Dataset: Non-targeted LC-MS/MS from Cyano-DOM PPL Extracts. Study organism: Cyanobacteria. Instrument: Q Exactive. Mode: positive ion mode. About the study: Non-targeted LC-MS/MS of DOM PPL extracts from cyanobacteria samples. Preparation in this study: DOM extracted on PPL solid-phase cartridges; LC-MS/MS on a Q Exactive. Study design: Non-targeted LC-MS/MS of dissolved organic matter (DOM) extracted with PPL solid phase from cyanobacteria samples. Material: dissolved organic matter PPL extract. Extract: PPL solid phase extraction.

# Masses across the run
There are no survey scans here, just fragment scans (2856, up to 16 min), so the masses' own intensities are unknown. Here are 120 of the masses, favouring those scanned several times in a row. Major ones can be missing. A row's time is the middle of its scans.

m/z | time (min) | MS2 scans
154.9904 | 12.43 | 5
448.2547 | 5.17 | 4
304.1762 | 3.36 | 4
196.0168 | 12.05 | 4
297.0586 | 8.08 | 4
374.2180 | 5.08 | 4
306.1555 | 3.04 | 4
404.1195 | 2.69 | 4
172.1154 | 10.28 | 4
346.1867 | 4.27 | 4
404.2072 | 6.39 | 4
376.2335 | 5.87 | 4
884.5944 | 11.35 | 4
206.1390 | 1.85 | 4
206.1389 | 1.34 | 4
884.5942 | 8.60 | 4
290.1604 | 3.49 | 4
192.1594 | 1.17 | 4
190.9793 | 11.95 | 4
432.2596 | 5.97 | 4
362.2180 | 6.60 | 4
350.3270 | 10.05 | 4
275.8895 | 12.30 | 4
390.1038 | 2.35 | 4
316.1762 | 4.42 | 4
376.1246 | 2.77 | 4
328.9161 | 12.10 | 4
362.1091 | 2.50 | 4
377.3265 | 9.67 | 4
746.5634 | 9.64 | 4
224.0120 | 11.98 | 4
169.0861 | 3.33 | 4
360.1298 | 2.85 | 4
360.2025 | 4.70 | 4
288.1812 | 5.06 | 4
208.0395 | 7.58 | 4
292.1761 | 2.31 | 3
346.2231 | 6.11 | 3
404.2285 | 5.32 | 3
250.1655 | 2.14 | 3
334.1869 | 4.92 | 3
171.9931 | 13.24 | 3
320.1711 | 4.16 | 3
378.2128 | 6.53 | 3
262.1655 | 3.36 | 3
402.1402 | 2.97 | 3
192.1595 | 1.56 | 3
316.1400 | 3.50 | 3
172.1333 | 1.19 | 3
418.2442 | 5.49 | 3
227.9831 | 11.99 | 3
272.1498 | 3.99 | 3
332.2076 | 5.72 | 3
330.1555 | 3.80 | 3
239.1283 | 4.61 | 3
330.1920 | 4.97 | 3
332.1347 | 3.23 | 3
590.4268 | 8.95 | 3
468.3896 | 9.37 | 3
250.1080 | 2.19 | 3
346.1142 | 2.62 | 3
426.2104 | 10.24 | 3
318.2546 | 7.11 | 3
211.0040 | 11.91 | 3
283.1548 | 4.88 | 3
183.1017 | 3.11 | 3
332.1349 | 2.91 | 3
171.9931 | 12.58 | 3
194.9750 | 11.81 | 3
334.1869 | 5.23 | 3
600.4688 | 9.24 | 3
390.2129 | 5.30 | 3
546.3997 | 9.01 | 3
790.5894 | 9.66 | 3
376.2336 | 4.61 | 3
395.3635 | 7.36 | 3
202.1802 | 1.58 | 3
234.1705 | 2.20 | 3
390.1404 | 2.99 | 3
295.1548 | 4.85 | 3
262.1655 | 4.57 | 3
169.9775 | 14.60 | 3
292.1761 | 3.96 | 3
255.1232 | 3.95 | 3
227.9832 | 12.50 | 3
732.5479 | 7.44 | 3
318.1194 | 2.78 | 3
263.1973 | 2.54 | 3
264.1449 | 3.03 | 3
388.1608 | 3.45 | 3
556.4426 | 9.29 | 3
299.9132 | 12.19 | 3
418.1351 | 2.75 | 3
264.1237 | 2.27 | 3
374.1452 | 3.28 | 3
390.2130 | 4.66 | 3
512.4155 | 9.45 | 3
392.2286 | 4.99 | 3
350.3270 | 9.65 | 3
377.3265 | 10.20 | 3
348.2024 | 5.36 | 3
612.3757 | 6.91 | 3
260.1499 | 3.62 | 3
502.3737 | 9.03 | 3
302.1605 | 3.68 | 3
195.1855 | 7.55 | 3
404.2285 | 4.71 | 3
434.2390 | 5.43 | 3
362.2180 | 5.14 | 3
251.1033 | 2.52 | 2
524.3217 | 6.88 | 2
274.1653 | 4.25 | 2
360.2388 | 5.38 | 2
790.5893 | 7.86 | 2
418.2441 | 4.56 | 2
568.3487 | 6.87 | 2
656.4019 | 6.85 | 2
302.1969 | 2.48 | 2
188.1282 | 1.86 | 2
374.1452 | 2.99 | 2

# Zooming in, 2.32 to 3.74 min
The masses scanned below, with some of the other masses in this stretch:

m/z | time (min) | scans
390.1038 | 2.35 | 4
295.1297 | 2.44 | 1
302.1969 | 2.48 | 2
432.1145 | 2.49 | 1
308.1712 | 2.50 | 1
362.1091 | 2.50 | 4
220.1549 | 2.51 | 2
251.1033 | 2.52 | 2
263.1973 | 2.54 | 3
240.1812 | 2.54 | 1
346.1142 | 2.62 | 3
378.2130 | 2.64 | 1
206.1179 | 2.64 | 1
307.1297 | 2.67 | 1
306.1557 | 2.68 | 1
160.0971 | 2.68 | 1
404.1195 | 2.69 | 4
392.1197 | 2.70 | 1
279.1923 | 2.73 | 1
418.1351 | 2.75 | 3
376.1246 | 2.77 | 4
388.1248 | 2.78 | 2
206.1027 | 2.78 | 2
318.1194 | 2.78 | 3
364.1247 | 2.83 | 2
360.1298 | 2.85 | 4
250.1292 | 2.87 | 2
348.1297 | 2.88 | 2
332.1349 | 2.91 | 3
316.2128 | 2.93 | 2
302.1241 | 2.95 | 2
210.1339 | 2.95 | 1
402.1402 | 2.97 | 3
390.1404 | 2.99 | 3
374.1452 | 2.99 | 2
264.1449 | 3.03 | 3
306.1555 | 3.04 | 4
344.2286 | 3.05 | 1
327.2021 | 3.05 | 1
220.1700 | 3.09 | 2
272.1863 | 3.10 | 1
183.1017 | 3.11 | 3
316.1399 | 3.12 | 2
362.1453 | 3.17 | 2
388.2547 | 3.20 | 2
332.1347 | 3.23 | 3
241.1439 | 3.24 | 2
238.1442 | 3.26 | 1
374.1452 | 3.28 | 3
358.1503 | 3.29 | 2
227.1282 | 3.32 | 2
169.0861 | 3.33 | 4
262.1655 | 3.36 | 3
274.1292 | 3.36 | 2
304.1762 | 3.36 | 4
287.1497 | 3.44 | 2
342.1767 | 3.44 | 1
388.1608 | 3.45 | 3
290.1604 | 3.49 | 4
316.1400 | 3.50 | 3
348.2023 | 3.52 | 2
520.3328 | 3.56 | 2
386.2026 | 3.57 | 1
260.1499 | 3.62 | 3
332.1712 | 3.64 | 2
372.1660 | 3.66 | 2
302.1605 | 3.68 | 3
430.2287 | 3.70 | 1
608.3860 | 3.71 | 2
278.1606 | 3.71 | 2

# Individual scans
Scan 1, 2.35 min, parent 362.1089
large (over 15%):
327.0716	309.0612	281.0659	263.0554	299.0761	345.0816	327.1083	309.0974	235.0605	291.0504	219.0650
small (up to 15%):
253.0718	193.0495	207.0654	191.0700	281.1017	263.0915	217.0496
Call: Ion formula C14H20NO10+; adduct and structure open.
Peaks:
  191.0700 = C11H11O3+ loss of C3H9NO7
  193.0495 = C10H9O4+ loss of C4H11NO6
  207.0654 = C11H11O4+ loss of C3H9NO6
  217.0496 = C12H9O4+
  219.0650 = C12H11O4+
  235.0605 = C12H11O5+
  253.0718 = C12H13O6+ loss of C2H7NO4
  263.0554 = C13H11O6+
  281.0659 = C13H13O7+
  291.0504 = C14H11O7+
  299.0761 = C13H15O8+ loss of CH5NO2
  309.0612 = C14H13O8+ loss of 2 H2O + NH3
  327.0716 = C14H15O9+ loss of H2O + NH3
  345.0816 = C14H17O10+ loss of NH3

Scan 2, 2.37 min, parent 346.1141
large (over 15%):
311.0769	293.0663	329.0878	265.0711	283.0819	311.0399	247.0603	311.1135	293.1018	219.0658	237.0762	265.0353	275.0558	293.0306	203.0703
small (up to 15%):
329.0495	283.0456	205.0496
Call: C14H20NO9+; most likely C14H16O9 as [M+NH4]+. No structure assigned.
Peaks:
  203.0703 = C12H11O3+
  205.0496 = C11H9O4+
  219.0658 = C12H11O4+
  237.0762 = C12H13O5+ loss of C2H7NO4
  247.0603 = C13H11O5+
  265.0353 = C12H9O7+
  265.0711 = C13H13O6+
  275.0558 = C14H11O6+
  283.0456 = C12H11O8+
  283.0819 = C13H15O7+ loss of CH5NO2
  293.0663 = C14H13O7+ loss of 2 H2O + NH3
  311.0769 = C14H15O8+ loss of H2O + NH3
  329.0878 = C14H17O9+ loss of NH3

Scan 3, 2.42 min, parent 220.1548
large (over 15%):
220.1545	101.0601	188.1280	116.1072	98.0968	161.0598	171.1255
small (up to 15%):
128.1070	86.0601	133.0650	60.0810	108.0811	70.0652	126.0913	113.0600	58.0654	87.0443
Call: Ion formula C10H22NO4+; adduct and structure open.
Peaks:
  58.0654 = C3H8N+ loss of C7H14O4
  60.0810 = C3H10N+ loss of C7H12O4
  70.0652 = C4H8N+ loss of C6H14O4
  86.0601 = C4H8NO+ loss of C6H14O3
  87.0443 = C4H7O2+ loss of C6H15NO2
  98.0968 = C6H12N+ loss of C4H10O4
  101.0601 = C5H9O2+ loss of C5H13NO2
  108.0811 = C7H10N+
  113.0600 = C6H9O2+
  116.1072 = C6H14NO+ loss of C4H8O3
  126.0913 = C7H12NO+
  128.1070 = C7H14NO+ loss of C3H8O3
  188.1280 = C9H18NO3+ loss of CH4O
  220.1545 = C10H22NO4+ precursor

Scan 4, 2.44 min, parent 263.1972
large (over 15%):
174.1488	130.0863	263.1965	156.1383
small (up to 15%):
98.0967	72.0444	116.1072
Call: C12H27N2O4+; most likely C12H26N2O4 as [M+H]+. No structure assigned.
Peaks:
  72.0444 = C3H6NO+ loss of C9H21NO3
  98.0967 = C6H12N+ loss of C6H15NO4
  116.1072 = C6H14NO+ loss of C6H13NO3
  130.0863 = C6H12NO2+ loss of C6H15NO2
  156.1383 = C9H18NO+ loss of C3H9NO3
  174.1488 = C9H20NO2+ loss of C3H7NO2
  263.1965 = C12H27N2O4+ precursor

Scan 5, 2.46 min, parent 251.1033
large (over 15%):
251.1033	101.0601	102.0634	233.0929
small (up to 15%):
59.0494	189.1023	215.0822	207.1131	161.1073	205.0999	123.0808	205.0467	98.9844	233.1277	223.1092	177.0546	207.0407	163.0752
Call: C12H15N2O4+; most likely C12H14N2O4 as [M+H]+. No structure assigned.
Peaks:
  59.0494 = C3H7O+ loss of C9H8N2O3
  101.0601 = C5H9O2+ loss of C7H6N2O2
  123.0808 = C8H11O+ loss of C4H4N2O3
  161.1073 = C10H13N2+ loss of C2H2O4
  163.0752 = C10H11O2+ loss of C2H4N2O2
  177.0546 = C10H9O3+ loss of C2H6N2O
  189.1023 = C11H13N2O+ loss of CH2O3
  207.0407 = C9H7N2O4+ loss of C3H8
  207.1131 = C11H15N2O2+ loss of CO2
  215.0822 = C12H11N2O2+ loss of 2 H2O
  233.0929 = C12H13N2O3+ loss of H2O
  251.1033 = C12H15N2O4+ precursor

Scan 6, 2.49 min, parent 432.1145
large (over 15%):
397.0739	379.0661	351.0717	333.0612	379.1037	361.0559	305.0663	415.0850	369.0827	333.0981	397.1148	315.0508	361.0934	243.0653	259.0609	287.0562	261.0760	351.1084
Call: C17H22NO12+; most likely C17H18O12 as [M+NH4]+. No structure assigned.
Peaks:
  243.0653 = C14H11O4+
  259.0609 = C14H11O5+
  261.0760 = C14H13O5+ loss of C3H9NO7
  287.0562 = C15H11O6+
  305.0663 = C15H13O7+
  315.0508 = C16H11O7+
  333.0612 = C16H13O8+
  351.0717 = C16H15O9+
  361.0559 = C17H13O9+
  369.0827 = C16H17O10+ loss of CH5NO2
  379.0661 = C17H15O10+ loss of 2 H2O + NH3

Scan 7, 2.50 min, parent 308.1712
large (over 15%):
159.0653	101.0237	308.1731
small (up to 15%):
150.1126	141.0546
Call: Ion formula probably C13H26NO7+.
Peaks:
  101.0237 = C4H5O3+
  141.0546 = C7H9O3+
  150.1126 = C6H16NO3+ loss of C7H10O4
  159.0653 = C7H11O4+ loss of C6H15NO3
  308.1731 = C13H26NO7+ precursor

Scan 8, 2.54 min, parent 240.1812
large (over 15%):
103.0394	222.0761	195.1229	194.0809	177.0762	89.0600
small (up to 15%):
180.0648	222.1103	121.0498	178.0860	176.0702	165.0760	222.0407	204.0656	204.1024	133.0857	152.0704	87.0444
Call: C10H26NO5+; most likely C10H22O5 as [M+NH4]+. No structure assigned.
Peaks:
  87.0444 = C4H7O2+
  89.0600 = C4H9O2+
  103.0394 = C4H7O3+
  121.0498 = C4H9O4+
  195.1229 = C8H19O5+ loss of C2H7N

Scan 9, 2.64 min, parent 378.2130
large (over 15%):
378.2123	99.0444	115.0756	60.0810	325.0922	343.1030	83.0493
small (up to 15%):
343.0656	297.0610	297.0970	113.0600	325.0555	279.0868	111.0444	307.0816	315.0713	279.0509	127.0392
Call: Ion formula probably C17H32NO8+.

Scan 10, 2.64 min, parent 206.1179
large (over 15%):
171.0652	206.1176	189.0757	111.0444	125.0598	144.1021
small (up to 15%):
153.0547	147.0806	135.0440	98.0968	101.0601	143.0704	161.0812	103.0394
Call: Ion formula probably C12H16NO2+. The call may need more than this one scan.

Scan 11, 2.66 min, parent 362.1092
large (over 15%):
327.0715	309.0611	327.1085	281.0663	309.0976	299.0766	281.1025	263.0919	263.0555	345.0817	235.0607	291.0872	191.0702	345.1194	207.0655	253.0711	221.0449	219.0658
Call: C14H20NO10+; most likely C14H16O10 as [M+NH4]+. No structure assigned.
Peaks:
  191.0702 = C11H11O3+ loss of C3H9NO7
  207.0655 = C11H11O4+ loss of C3H9NO6
  219.0658 = C12H11O4+
  221.0449 = C11H9O5+
  235.0607 = C12H11O5+
  253.0711 = C12H13O6+ loss of C2H7NO4
  263.0555 = C13H11O6+
  281.0663 = C13H13O7+
  299.0766 = C13H15O8+ loss of CH5NO2
  309.0611 = C14H13O8+ loss of 2 H2O + NH3
  327.0715 = C14H15O9+ loss of H2O + NH3
  345.0817 = C14H17O10+ loss of NH3

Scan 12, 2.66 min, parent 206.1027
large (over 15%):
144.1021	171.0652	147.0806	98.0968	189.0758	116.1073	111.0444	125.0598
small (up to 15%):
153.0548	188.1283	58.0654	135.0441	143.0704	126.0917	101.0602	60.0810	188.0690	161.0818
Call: Ion formula C8H16NO5+; adduct and structure open.
Peaks:
  101.0602 = C5H9O2+ loss of C3H7NO3
  111.0444 = C6H7O2+
  125.0598 = C7H9O2+
  135.0441 = C8H7O2+
  143.0704 = C7H11O3+ loss of CH5NO2
  153.0548 = C8H9O3+ loss of 2 H2O + NH3
  161.0818 = C7H13O4+ loss of CH3NO
  171.0652 = C8H11O4+ loss of H2O + NH3
  189.0758 = C8H13O5+ loss of NH3

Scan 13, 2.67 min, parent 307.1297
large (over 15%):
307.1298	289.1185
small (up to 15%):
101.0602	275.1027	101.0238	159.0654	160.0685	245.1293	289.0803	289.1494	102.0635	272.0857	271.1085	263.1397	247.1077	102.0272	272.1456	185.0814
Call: C15H19N2O5+; most likely C15H18N2O5 as [M+H]+. No structure assigned.
Peaks:
  101.0238 = C4H5O3+
  101.0602 = C5H9O2+
  159.0654 = C7H11O4+ loss of C8H8N2O
  185.0814 = C9H13O4+ loss of C6H6N2O
  245.1293 = C14H17N2O2+ loss of CH2O3
  247.1077 = C13H15N2O3+ loss of C2H4O2
  263.1397 = C14H19N2O3+ loss of CO2
  271.1085 = C15H15N2O3+ loss of 2 H2O
  275.1027 = C14H15N2O4+ loss of CH4O
  289.1185 = C15H17N2O4+ loss of H2O
  307.1298 = C15H19N2O5+ precursor

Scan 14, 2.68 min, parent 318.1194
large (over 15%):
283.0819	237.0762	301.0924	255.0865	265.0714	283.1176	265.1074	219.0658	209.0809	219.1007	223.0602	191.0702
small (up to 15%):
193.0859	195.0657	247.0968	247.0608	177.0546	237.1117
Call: C13H20NO8+; most likely C13H16O8 as [M+NH4]+. No structure assigned.
Peaks:
  177.0546 = C10H9O3+
  191.0702 = C11H11O3+
  193.0859 = C11H13O3+ loss of C2H7NO5
  195.0657 = C10H11O4+ loss of C3H9NO4
  209.0809 = C11H13O4+ loss of C2H7NO4
  219.0658 = C12H11O4+
  223.0602 = C11H11O5+
  237.0762 = C12H13O5+
  247.0608 = C13H11O5+
  255.0865 = C12H15O6+ loss of CH5NO2
  265.0714 = C13H13O6+ loss of 2 H2O + NH3
  283.0819 = C13H15O7+ loss of H2O + NH3
  301.0924 = C13H17O8+ loss of NH3

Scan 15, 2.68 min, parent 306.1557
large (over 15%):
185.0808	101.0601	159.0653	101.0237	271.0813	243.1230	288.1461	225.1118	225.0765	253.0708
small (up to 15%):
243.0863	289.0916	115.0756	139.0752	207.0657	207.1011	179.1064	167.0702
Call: Ion formula probably C13H24NO7+.
Peaks:
  101.0237 = C4H5O3+
  101.0601 = C5H9O2+
  115.0756 = C6H11O2+ loss of C7H13NO5
  139.0752 = C8H11O2+ loss of C5H13NO5
  159.0653 = C7H11O4+ loss of C6H13NO3
  167.0702 = C9H11O3+
  179.1064 = C11H15O2+
  185.0808 = C9H13O4+ loss of C4H11NO3
  207.0657 = C11H11O4+
  207.1011 = C12H15O3+
  225.0765 = C11H13O5+
  225.1118 = C12H17O4+
  243.0863 = C11H15O6+
  243.1230 = C12H19O5+ loss of CH5NO2
  288.1461 = C13H22NO6+ loss of H2O

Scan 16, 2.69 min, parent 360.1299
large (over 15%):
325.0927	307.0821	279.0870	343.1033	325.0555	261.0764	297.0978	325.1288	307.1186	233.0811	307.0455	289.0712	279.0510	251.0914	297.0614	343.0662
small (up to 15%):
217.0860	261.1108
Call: C15H22NO9+; most likely C15H18O9 as [M+NH4]+. No structure assigned.
Peaks:
  217.0860 = C13H13O3+
  233.0811 = C13H13O4+
  251.0914 = C13H15O5+ loss of C2H7NO4
  261.0764 = C14H13O5+
  279.0510 = C13H11O7+
  279.0870 = C14H15O6+
  289.0712 = C15H13O6+
  297.0614 = C13H13O8+
  297.0978 = C14H17O7+ loss of CH5NO2
  307.0821 = C15H15O7+ loss of 2 H2O + NH3
  325.0927 = C15H17O8+ loss of H2O + NH3
  343.1033 = C15H19O9+ loss of NH3

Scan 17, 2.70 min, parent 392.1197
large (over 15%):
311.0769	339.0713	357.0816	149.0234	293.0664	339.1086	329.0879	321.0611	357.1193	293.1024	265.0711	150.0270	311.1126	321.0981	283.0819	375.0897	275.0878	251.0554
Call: C15H22NO11+; most likely C15H18O11 as [M+NH4]+. No structure assigned.
Peaks:
  149.0234 = C8H5O3+
  251.0554 = C12H11O6+
  265.0711 = C13H13O6+
  283.0819 = C13H15O7+ loss of C2H7NO4
  293.0664 = C14H13O7+
  311.0769 = C14H15O8+
  321.0611 = C15H13O8+
  329.0879 = C14H17O9+ loss of CH5NO2
  339.0713 = C15H15O9+ loss of 2 H2O + NH3
  357.0816 = C15H17O10+ loss of H2O + NH3

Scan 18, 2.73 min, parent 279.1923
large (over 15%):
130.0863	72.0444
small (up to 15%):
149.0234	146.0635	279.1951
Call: Ion formula probably C12H27N2O5+. Another ion of the same compound would help confirm this.
Peaks:
  72.0444 = C3H6NO+
  130.0863 = C6H12NO2+ loss of C6H15NO3
  279.1951 = C12H27N2O5+ precursor

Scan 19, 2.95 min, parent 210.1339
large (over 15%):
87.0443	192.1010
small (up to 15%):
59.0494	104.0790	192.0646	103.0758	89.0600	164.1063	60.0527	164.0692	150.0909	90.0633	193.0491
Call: C8H20NO5+; most likely C8H16O5 as [M+NH4]+. No structure assigned. A better scan would help confirm this.
Peaks:
  59.0494 = C3H7O+ loss of C5H13NO4
  87.0443 = C4H7O2+
  89.0600 = C4H9O2+ loss of C4H11NO3
  103.0758 = C5H11O2+ loss of C3H9NO3

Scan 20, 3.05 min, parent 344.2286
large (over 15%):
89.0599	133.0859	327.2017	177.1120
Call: Best structure, with high confidence: heptaethylene glycol, OCCOCCOCCOCCOCCOCCOCCO (C14H30O8, [M+NH4]+). Likely class: Organooxygen compounds.
Ranked candidates for C14H30O8 [M+NH4]+:
  heptaethylene glycol, OCCOCCOCCOCCOCCOCCOCCO: 96%
  none of these: 4%
Peaks:
  89.0599 = C4H9O2+ (piece *CCOCCO)
  133.0859 = C6H13O3+ (piece *CCOCCOCCO)
  177.1120 = C8H17O4+ (piece *CCOCCOCCOCCO)
  327.2017 = C14H31O8+ loss of NH3

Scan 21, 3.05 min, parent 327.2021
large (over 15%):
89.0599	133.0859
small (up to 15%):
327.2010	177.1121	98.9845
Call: Elutes with scan 20, and the two masses fit one molecule, C14H30O8, as [M+NH4]+ there and [M+H]+ here. [M+H]+ of C14H30O8; a weak lead is heptaethylene glycol, OCCOCCOCCOCCOCCOCCOCCO or something close to it.
Ranked candidates for C14H30O8 [M+H]+:
  heptaethylene glycol, OCCOCCOCCOCCOCCOCCOCCO: 14%
  none of these: 86%
Peaks:
  89.0599 = C4H9O2+
  133.0859 = C6H13O3+ loss of C8H18O5
  177.1121 = C8H17O4+ loss of C6H14O4
  327.2010 = C14H31O8+ precursor

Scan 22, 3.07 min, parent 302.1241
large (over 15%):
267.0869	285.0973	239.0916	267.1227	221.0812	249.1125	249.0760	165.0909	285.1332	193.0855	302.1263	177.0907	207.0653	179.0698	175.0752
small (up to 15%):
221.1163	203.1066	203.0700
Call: Ion formula probably C13H20NO7+.
Peaks:
  165.0909 = C10H13O2+ loss of C3H7NO5
  175.0752 = C11H11O2+
  177.0907 = C11H13O2+ loss of C2H7NO5
  179.0698 = C10H11O3+ loss of C3H9NO4
  193.0855 = C11H13O3+ loss of C2H7NO4
  203.0700 = C12H11O3+
  207.0653 = C11H11O4+
  221.0812 = C12H13O4+
  239.0916 = C12H15O5+ loss of CH5NO2
  249.0760 = C13H13O5+ loss of 2 H2O + NH3
  267.0869 = C13H15O6+ loss of H2O + NH3
  285.0973 = C13H17O7+ loss of NH3
  302.1263 = C13H20NO7+ precursor

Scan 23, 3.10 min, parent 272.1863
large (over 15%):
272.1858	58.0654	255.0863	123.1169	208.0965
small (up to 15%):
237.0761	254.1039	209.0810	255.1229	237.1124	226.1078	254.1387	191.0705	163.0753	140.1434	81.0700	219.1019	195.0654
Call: [M+H]+ of C14H25NO4; a weak lead is CC1(C)CC(OC(=O)CCCC(=O)O)CC(C)(C)N1 or something close to it.

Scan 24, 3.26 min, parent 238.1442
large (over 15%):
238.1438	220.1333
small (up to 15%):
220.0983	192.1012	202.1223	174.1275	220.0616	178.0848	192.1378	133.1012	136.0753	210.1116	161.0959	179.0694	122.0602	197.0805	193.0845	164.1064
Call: C13H20NO3+; most likely C13H19NO3 as [M+H]+. No structure assigned.
Peaks:
  122.0602 = C7H8NO+ loss of C6H12O2
  133.1012 = C10H13+ loss of C3H7NO3
  136.0753 = C8H10NO+ loss of C5H10O2
  161.0959 = C11H13O+ loss of C2H7NO2
  164.1064 = C10H14NO+ loss of C3H6O2
  174.1275 = C12H16N+ loss of CH2O2 + H2O
  192.1012 = C11H14NO2+ loss of C2H6O
  192.1378 = C12H18NO+ loss of CH2O2
  202.1223 = C13H16NO+ loss of 2 H2O
  210.1116 = C11H16NO3+ loss of C2H4
  220.1333 = C13H18NO2+ loss of H2O
  238.1438 = C13H20NO3+ precursor

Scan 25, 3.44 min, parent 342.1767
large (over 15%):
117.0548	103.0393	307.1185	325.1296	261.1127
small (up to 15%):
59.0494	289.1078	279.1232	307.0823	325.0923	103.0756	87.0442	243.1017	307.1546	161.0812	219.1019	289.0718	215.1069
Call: [M+NH4]+ of C13H24O9; a weak lead is COC(=O)COCCOCCOCCOCCOCC(=O)O or something close to it.
Ranked candidates for C13H24O9 [M+NH4]+:
  COC(=O)COCCOCCOCCOCCOCC(=O)O: 24%
  none of these: 76%
Peaks:
  59.0494 = C3H7O+
  87.0442 = C4H7O2+
  103.0393 = C4H7O3+
  103.0756 = C5H11O2+
  117.0548 = C5H9O3+
  161.0812 = C7H13O4+ loss of C6H15NO5

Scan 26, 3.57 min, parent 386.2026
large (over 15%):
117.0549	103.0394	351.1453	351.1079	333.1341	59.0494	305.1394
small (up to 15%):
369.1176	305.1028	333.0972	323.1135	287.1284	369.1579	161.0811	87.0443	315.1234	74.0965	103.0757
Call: [M+NH4]+ of C15H28O10; a weak lead is COC(=O)COCCOCCOCCOCCOCCOCC(=O)O or something close to it. Much of the strong signal is not assigned to this ion.

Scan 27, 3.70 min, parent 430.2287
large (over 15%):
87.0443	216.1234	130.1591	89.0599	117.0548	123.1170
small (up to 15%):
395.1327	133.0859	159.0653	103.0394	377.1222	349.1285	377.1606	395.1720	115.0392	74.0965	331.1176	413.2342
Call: Ion formula C17H36NO11+; adduct and structure open. A better scan would help confirm this.
Peaks:
  87.0443 = C4H7O2+
  89.0599 = C4H9O2+
  103.0394 = C4H7O3+
  115.0392 = C5H7O3+
  117.0548 = C5H9O3+
  123.1170 = C9H15+
  133.0859 = C6H13O3+
  159.0653 = C7H11O4+
  216.1234 = C10H18NO4+

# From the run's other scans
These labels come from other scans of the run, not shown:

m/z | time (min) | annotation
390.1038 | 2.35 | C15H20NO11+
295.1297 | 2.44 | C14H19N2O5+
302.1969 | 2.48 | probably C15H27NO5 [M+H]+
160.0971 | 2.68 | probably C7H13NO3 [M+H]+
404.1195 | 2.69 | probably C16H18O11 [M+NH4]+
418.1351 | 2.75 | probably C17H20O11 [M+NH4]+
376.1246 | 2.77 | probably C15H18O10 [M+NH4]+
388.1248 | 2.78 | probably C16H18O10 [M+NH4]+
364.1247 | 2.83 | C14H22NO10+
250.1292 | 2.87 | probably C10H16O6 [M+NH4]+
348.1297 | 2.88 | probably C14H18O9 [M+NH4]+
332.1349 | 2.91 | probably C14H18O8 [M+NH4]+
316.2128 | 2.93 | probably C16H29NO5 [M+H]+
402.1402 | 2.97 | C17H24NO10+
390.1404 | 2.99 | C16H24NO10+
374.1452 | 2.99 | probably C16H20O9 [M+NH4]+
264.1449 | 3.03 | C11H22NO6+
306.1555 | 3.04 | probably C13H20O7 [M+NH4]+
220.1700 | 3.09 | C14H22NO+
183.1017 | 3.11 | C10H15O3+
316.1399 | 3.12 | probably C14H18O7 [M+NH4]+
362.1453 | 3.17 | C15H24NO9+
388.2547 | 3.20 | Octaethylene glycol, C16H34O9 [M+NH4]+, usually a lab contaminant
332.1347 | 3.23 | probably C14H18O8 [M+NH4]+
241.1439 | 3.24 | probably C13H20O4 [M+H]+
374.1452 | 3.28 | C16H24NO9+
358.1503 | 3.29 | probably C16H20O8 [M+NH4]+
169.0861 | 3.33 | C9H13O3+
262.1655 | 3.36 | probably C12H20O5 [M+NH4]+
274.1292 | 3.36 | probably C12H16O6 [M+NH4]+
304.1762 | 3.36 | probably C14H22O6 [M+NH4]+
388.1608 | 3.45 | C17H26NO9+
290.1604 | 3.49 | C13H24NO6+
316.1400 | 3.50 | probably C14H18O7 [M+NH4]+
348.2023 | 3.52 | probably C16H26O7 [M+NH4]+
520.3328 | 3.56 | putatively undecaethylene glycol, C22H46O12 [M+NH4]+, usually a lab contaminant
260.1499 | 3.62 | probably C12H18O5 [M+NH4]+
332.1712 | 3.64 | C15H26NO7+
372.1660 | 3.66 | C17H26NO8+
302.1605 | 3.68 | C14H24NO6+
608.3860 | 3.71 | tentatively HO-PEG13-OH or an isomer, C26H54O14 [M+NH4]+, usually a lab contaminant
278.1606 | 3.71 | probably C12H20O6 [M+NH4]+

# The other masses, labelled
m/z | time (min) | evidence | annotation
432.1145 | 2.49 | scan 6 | probably C17H18O12 [M+NH4]+
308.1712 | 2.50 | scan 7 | tentatively C13H26NO7+
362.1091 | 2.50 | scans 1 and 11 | probably C14H16O10 [M+NH4]+
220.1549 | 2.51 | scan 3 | C10H22NO4+
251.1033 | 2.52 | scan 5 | probably C12H14N2O4 [M+H]+
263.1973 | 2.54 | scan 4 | probably C12H26N2O4 [M+H]+
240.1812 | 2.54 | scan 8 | probably C10H22O5 [M+NH4]+
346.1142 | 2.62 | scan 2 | probably C14H16O9 [M+NH4]+
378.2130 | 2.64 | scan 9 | tentatively C17H32NO8+
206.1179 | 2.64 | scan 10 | tentatively C12H16NO2+
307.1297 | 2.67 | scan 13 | probably C15H18N2O5 [M+H]+
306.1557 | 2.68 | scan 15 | tentatively C13H24NO7+
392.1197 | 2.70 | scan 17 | probably C15H18O11 [M+NH4]+
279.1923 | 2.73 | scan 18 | tentatively C12H27N2O5+
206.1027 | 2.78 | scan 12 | C8H16NO5+
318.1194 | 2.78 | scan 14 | probably C13H16O8 [M+NH4]+
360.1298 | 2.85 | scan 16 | probably C15H18O9 [M+NH4]+
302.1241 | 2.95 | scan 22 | tentatively C13H20NO7+
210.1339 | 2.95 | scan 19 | probably C8H16O5 [M+NH4]+
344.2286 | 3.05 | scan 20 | heptaethylene glycol, C14H30O8 [M+NH4]+, usually a lab contaminant
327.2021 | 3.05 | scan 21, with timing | probably [M+H]+ of the molecule that gives 344.2286 (heptaethylene glycol), usually a lab contaminant
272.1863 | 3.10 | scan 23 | tentatively CC1(C)CC(OC(=O)CCCC(=O)O)CC(C)(C)N1 or an isomer, C14H25NO4 [M+H]+
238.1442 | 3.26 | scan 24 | probably C13H19NO3 [M+H]+
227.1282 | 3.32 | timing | probably [M+H-H2O]+ of the molecule that gives 262.1655 (C12H20O5)
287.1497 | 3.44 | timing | probably [M+H]+ of the molecule that gives 304.1762 (C14H22O6)
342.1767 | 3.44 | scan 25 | tentatively COC(=O)COCCOCCOCCOCCOCC(=O)O or an isomer, C13H24O9 [M+NH4]+, usually a lab contaminant
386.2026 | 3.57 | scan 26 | tentatively COC(=O)COCCOCCOCCOCCOCCOCC(=O)O or an isomer, C15H28O10 [M+NH4]+ (the spectrum may be mixed), usually a lab contaminant
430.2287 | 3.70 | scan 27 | probably C17H36NO11+

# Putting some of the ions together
- At 3.05 min, 2 masses probably come from one molecule, heptaethylene glycol (C14H30O8), usually a lab contaminant: 344.2286 [M+NH4]+ and 327.2021 [M+H]+.
- At 3.36 min, 2 masses probably come from one molecule, C12H20O5: 262.1655 [M+NH4]+ and 227.1282 [M+H-H2O]+.
- At 3.36 min, 2 masses probably come from one molecule, C14H22O6: 304.1762 [M+NH4]+ and 287.1497 [M+H]+.